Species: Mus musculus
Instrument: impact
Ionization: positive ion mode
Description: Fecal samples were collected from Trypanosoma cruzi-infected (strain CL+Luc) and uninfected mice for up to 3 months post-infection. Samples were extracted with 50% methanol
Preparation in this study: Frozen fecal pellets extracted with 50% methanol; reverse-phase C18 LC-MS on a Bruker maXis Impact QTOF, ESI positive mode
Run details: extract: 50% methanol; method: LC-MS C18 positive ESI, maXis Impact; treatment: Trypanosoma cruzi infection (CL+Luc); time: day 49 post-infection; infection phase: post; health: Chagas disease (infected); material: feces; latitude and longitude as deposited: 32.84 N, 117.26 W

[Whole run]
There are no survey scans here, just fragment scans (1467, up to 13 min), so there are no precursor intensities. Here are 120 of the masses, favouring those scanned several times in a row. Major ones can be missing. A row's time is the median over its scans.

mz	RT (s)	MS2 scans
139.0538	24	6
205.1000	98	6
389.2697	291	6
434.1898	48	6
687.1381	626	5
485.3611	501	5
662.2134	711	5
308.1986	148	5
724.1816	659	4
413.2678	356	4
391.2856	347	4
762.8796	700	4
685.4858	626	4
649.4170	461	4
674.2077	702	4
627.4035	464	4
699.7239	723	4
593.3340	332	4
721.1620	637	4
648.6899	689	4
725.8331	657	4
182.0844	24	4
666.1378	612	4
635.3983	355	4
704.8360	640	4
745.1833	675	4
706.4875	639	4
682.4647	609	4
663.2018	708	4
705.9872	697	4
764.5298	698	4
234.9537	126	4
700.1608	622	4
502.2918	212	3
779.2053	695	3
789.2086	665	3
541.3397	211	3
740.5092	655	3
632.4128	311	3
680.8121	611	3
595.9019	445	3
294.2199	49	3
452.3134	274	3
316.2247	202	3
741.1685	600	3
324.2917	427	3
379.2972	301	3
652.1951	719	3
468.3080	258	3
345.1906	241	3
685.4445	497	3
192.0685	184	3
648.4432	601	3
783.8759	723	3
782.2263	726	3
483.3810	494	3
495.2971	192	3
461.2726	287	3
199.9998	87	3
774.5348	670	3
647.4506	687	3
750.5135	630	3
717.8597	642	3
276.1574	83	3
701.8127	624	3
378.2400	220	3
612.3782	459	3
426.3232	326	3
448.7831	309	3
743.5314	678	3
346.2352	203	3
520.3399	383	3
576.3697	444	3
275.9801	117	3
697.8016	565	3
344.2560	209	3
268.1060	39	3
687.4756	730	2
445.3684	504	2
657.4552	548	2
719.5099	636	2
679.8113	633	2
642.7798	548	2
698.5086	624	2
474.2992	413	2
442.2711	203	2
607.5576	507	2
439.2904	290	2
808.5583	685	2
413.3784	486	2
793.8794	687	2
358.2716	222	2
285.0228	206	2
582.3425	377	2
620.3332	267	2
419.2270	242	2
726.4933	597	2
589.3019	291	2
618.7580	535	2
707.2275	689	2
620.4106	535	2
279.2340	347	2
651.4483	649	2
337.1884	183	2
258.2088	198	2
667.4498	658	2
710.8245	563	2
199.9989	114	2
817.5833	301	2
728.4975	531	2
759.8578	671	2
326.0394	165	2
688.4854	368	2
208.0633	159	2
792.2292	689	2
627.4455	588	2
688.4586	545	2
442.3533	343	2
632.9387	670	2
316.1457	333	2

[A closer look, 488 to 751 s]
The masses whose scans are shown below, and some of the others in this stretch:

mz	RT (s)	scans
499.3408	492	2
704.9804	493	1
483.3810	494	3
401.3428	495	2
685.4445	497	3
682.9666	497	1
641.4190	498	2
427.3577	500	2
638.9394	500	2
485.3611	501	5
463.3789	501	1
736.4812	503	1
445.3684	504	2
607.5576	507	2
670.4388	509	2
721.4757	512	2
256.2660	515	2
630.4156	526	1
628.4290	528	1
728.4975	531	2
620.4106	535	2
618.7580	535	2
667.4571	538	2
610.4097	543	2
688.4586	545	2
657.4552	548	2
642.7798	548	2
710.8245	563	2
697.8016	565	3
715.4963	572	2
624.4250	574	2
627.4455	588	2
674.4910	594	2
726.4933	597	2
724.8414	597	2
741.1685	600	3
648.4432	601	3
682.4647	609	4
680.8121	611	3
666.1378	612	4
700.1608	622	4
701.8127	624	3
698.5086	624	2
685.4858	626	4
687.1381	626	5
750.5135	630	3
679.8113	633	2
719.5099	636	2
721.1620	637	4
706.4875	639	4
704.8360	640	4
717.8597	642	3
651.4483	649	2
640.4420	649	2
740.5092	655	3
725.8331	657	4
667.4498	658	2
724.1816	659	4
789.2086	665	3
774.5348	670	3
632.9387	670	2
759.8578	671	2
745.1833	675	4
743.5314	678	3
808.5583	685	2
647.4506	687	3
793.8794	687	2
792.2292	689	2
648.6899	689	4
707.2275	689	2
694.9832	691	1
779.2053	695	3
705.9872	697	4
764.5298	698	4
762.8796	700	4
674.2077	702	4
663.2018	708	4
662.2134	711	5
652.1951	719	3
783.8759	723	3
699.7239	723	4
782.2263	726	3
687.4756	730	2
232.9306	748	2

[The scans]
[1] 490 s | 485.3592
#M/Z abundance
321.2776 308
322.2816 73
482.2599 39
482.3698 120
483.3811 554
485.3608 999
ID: Tentative composition C29H50NaO4+. This ion alone may not settle the call.

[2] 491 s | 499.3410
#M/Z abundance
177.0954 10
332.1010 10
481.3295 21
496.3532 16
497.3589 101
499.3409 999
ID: Tentative composition C29H48NaO5+. A better scan would help confirm this.

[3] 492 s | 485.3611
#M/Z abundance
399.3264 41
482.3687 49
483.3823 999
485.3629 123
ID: Composition C29H50NaO4+; not identified further. This ion alone may not settle the call. Much of the strong signal is not assigned to this ion.

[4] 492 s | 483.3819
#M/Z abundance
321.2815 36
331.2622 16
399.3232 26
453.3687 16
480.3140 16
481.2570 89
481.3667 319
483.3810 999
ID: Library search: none. Tentative formulas, best first: C27H51N2O5+, score 0.48.

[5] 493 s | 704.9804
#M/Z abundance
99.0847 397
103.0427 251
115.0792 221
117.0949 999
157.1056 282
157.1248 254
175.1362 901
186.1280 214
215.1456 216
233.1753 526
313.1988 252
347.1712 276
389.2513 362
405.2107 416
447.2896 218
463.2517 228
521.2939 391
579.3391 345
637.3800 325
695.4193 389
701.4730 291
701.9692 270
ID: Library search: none. Formula: undetermined.

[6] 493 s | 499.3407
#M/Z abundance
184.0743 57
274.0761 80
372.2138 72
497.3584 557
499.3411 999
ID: Tentative composition C29H48NaO5+. A better scan would help confirm this.

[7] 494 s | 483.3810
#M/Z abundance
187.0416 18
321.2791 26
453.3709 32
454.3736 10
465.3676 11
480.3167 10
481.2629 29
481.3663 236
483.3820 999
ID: Tentative composition C30H52NaO3+. A better scan would help confirm this.

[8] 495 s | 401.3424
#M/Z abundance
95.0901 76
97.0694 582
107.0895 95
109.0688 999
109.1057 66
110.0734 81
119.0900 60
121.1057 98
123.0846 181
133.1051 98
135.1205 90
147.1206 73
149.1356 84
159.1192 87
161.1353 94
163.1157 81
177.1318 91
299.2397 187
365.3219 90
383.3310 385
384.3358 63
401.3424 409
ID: C27H45O2+; most likely C27H44O2 as [M+H]+. No structure assigned. Much of the strong signal is not assigned to this ion.

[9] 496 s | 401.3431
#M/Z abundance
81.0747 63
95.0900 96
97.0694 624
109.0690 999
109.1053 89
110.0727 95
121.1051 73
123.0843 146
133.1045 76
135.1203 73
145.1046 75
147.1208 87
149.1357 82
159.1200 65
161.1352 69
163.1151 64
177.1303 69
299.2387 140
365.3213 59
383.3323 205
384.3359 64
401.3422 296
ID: C27H45O2+; most likely C27H44O2 as [M+H]+. No structure assigned. Much of the strong signal is not assigned to this ion.

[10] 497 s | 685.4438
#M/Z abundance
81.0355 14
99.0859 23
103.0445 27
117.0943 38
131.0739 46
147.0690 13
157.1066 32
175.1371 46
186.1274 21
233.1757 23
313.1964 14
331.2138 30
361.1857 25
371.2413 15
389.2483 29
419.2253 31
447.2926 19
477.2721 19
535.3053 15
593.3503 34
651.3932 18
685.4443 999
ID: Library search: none. Formula: undetermined.

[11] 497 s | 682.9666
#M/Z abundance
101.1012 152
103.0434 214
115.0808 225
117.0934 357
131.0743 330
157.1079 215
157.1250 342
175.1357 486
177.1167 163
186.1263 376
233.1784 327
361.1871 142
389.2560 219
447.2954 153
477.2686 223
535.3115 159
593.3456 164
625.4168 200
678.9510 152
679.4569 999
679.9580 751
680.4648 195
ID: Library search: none. Formula: undetermined.

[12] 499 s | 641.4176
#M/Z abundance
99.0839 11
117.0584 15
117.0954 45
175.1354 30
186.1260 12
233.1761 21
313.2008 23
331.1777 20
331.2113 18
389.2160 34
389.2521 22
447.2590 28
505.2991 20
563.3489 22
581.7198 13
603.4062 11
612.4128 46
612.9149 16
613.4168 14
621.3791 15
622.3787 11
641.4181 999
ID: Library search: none. Formula: undetermined.

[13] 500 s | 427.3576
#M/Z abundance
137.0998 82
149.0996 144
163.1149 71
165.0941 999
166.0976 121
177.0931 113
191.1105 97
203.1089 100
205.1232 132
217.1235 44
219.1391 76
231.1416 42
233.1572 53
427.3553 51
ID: Composition C29H47O2+; not identified further. Likely class: Prenol lipids.
Peak assignments: m/z 233.1572 C15H21O2+ | m/z 231.1416 C15H19O2+ | m/z 219.1391 C14H19O2+ | m/z 217.1235 C14H17O2+ | m/z 205.1232 C13H17O2+ | m/z 203.1089 C13H15O2+ | m/z 177.0931 C11H13O2+ | m/z 165.0941 C10H13O2+
Chance of each structure for C29H46O2 [M+H]+: CC(C)=CCCC(C)=CCCC(C)CCCC1(C)CCc2c(C)c(O)c(C)c(C)c2O1: 48% | other: 52%

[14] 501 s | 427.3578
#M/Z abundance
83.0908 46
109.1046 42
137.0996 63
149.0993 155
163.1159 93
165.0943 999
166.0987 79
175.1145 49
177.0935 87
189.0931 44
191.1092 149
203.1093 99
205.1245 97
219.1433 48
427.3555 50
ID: Composition C29H47O2+; not identified further. A better scan would help confirm this. Much of the strong signal is not assigned to this ion.

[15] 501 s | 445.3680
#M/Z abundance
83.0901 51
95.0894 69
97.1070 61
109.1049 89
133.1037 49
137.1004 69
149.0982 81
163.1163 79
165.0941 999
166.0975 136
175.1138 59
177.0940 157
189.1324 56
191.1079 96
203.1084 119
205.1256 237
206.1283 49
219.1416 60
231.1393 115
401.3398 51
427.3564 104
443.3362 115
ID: Composition C29H49O3+; not identified further. Likely class: Prenol lipids.
Peak assignments: m/z 231.1393 C15H19O2+ | m/z 219.1416 C14H19O2+ | m/z 205.1256 C13H17O2+ | m/z 203.1084 C13H15O2+ | m/z 191.1079 C12H15O2+ | m/z 177.0940 C11H13O2+ | m/z 175.1138 C12H15O+ | m/z 165.0941 C10H13O2+ | m/z 149.0982 C10H13O+ | m/z 133.1037 C10H13+
Chance of each structure for C29H48O3 [M+H]+: Cc1c(C)c2c(c(C)c1O)CC(=O)C(C)(CCCC(C)CCCC(C)CCCC(C)C)O2: 7% | Cc1c(C)c2c(c(C)c1O)CCC(C)(CCCC(C)CCCC(C)CCCC(C)C=O)O2 (in silico): 5% | other: 88%

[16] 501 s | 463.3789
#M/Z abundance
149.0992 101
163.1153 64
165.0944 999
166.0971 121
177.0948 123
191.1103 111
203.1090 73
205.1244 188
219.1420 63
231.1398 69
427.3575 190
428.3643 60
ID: Composition C29H51O4+; not identified further. This ion alone may not settle the call. Much of the strong signal is not assigned to this ion.

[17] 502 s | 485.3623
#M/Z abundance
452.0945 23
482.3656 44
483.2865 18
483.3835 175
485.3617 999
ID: Composition C29H50NaO4+; not identified further. This ion alone may not settle the call.

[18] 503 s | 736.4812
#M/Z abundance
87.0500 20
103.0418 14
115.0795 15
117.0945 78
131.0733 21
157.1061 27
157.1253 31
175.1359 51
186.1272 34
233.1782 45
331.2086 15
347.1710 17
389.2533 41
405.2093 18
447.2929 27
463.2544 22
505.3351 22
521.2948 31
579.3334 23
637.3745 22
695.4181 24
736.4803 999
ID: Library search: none. Formula: undetermined.

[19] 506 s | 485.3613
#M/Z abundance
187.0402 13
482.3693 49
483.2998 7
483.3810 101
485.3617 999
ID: Composition C29H50NaO4+; not identified further. This ion alone may not settle the call.

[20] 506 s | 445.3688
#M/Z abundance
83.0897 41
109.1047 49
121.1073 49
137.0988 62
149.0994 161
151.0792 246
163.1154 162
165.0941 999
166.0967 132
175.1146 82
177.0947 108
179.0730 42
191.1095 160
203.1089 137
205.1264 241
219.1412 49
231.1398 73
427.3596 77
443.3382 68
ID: Composition C29H49O3+; not identified further. A better scan would help confirm this.
Peak assignments: m/z 427.3596 C29H47O2+ | m/z 231.1398 C15H19O2+ | m/z 219.1412 C14H19O2+ | m/z 203.1089 C13H15O2+ | m/z 191.1095 C12H15O2+ | m/z 179.0730 C10H11O3+ | m/z 175.1146 C12H15O+ | m/z 165.0941 C10H13O2+ | m/z 137.0988 C9H13O+

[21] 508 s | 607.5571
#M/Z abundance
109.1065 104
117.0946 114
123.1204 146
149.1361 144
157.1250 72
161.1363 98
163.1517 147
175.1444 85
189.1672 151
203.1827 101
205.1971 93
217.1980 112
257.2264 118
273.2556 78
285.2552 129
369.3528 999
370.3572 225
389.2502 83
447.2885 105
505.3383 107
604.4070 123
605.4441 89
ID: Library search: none. Formula: undetermined.

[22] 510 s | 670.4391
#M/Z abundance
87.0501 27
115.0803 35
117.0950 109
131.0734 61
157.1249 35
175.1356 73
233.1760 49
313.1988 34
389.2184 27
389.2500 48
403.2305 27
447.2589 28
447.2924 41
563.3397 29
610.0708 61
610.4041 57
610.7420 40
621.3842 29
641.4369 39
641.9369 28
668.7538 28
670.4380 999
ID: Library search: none. Formula: undetermined.

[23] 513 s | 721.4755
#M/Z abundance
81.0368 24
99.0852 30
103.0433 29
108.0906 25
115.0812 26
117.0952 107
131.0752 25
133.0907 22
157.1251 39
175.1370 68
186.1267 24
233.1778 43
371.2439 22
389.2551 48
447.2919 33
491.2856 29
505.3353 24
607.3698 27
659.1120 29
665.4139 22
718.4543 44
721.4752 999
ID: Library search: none. Formula: undetermined. Precursor loses C4H8 to 665.4139.

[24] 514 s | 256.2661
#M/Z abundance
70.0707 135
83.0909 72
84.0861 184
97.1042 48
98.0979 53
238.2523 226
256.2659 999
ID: Tentative composition C16H34NO+. A better scan would help confirm this.

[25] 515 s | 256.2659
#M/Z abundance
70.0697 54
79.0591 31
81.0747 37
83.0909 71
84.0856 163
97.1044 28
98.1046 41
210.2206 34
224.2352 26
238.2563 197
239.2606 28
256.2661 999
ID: Tentative composition C16H34NO+. A better scan would help confirm this.

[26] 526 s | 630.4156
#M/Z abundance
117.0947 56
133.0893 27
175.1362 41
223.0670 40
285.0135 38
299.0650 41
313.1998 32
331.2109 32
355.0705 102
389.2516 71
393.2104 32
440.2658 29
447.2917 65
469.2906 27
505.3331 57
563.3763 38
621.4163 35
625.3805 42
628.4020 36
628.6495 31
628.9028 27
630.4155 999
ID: Reads as siloxane background ion. A better scan would help confirm this.

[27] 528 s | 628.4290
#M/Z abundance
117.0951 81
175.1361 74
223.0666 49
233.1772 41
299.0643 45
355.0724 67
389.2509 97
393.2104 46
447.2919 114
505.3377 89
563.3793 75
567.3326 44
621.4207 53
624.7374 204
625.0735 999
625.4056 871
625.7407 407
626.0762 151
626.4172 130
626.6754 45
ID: Reads as siloxane background ion. A better scan would help confirm this.

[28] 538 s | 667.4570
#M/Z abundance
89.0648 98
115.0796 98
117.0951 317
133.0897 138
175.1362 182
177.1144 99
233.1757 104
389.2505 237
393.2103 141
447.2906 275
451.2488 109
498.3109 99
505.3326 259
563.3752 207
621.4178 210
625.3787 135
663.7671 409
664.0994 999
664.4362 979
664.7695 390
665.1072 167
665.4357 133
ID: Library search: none. Formula: undetermined. Precursor loses C2H6O to 621.4178.

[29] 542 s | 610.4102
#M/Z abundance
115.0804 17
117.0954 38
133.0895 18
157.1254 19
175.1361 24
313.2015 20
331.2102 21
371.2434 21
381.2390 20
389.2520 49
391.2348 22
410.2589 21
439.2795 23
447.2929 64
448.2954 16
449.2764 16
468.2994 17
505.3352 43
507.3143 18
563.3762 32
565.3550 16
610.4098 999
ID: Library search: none. Formula: undetermined. Precursor loses C2H7N to 565.3550.

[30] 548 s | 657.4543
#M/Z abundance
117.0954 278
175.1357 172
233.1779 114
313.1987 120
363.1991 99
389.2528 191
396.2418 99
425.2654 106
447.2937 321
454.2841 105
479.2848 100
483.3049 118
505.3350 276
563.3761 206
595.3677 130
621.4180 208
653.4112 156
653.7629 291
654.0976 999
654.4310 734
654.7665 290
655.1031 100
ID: Tentative composition C34H66NaO10+. This spectrum alone may not be enough to confirm it. Much of the strong signal is not assigned to this ion.

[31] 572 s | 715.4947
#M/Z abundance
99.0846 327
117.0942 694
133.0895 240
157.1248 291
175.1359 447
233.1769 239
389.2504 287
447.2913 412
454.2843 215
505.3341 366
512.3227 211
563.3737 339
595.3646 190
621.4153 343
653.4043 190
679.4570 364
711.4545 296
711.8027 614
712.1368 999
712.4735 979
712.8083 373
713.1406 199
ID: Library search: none. Formula: undetermined.

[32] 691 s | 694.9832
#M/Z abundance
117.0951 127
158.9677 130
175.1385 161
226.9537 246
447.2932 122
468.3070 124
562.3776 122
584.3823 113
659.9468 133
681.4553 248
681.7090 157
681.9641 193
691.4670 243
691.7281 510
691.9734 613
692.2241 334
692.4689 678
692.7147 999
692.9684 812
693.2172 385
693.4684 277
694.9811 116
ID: Reads as inorganic or metal-containing ion. A better scan would help confirm this.

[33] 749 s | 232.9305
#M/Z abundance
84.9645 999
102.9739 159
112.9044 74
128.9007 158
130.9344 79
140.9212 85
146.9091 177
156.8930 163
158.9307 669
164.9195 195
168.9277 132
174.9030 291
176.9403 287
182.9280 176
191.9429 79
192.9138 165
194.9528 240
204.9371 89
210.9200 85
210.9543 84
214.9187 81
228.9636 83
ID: Reads as inorganic or metal-containing ion.

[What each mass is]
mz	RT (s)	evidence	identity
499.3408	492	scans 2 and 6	tentatively C29H48NaO5+
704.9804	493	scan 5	unlabelled
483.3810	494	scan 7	tentatively C30H52NaO3+
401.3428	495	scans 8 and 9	probably C27H44O2 [M+H]+ (the spectrum may be mixed)
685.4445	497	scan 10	unlabelled
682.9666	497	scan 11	unlabelled
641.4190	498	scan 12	unlabelled
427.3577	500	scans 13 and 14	C29H47O2+
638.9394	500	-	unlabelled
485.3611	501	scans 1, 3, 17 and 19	tentatively C29H50NaO4+
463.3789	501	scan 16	probably C29H51O4+ (the spectrum may be mixed)
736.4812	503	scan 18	unlabelled
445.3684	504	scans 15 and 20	C29H49O3+
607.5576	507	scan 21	unlabelled
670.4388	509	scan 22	unlabelled
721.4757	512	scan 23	unlabelled
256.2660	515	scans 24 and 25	tentatively C16H34NO+
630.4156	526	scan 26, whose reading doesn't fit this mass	unlabelled
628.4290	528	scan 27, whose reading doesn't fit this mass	unlabelled
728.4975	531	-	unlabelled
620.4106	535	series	probably an ethoxylated polymer, one of a series with steps of C2H4O
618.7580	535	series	probably an ethoxylated polymer, one of a series with steps of C2H4O
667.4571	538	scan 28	unlabelled
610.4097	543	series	probably an ethoxylated polymer, one of a series with steps of C2H4O
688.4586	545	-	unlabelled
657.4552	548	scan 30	tentatively C34H66NaO10+ (the spectrum may be mixed), in a PEG-type series, so probably a contaminant
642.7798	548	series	probably an ethoxylated polymer, one of a series with steps of C2H4O
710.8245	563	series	probably an ethoxylated polymer, one of a series with steps of C2H4O
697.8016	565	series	probably an ethoxylated polymer, one of a series with steps of C2H4O
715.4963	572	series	probably an ethoxylated polymer, one of a series with steps of C2H4O
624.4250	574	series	probably an ethoxylated polymer, one of a series with steps of C2H4O
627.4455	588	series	probably an ethoxylated polymer, one of a series with steps of C2H4O
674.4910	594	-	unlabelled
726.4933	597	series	probably an ethoxylated polymer, one of a series with steps of C2H4O
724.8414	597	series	probably an ethoxylated polymer, one of a series with steps of C2H4O
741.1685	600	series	probably an ethoxylated polymer, one of a series with steps of C2H4O
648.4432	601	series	probably an ethoxylated polymer, one of a series with steps of C2H4O
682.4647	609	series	probably an ethoxylated polymer, one of a series with steps of C2H4O
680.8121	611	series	probably an ethoxylated polymer, one of a series with steps of C2H4O
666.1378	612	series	probably an ethoxylated polymer, one of a series with steps of C2H4O
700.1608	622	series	probably an ethoxylated polymer, one of a series with steps of C2H4O
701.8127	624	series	probably an ethoxylated polymer, one of a series with steps of C2H4O
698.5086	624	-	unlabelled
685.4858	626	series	probably an ethoxylated polymer, one of a series with steps of C2H4O
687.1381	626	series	probably an ethoxylated polymer, one of a series with steps of C2H4O
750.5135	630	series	probably an ethoxylated polymer, one of a series with steps of C2H4O
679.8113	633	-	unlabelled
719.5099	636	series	probably an ethoxylated polymer, one of a series with steps of C2H4O
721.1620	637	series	probably an ethoxylated polymer, one of a series with steps of C2H4O
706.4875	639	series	probably an ethoxylated polymer, one of a series with steps of C2H4O
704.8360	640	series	probably an ethoxylated polymer, one of a series with steps of C2H4O
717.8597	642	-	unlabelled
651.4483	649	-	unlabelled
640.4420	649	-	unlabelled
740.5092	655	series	probably an ethoxylated polymer, one of a series with steps of C2H4O
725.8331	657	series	probably an ethoxylated polymer, one of a series with steps of C2H4O
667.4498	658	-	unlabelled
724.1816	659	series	probably an ethoxylated polymer, one of a series with steps of C2H4O
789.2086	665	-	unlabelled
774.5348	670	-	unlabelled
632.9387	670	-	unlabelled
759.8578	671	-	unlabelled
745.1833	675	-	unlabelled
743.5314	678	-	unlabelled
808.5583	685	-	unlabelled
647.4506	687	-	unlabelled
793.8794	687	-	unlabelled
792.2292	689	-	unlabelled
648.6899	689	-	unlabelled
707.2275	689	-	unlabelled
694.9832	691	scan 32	probably an inorganic or metal-containing ion
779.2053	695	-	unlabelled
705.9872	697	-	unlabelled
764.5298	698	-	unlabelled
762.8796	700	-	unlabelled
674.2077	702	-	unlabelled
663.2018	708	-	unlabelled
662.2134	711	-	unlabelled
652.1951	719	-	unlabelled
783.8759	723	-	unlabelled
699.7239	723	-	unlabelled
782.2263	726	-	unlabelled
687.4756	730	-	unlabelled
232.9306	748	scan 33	probably an inorganic or metal-containing ion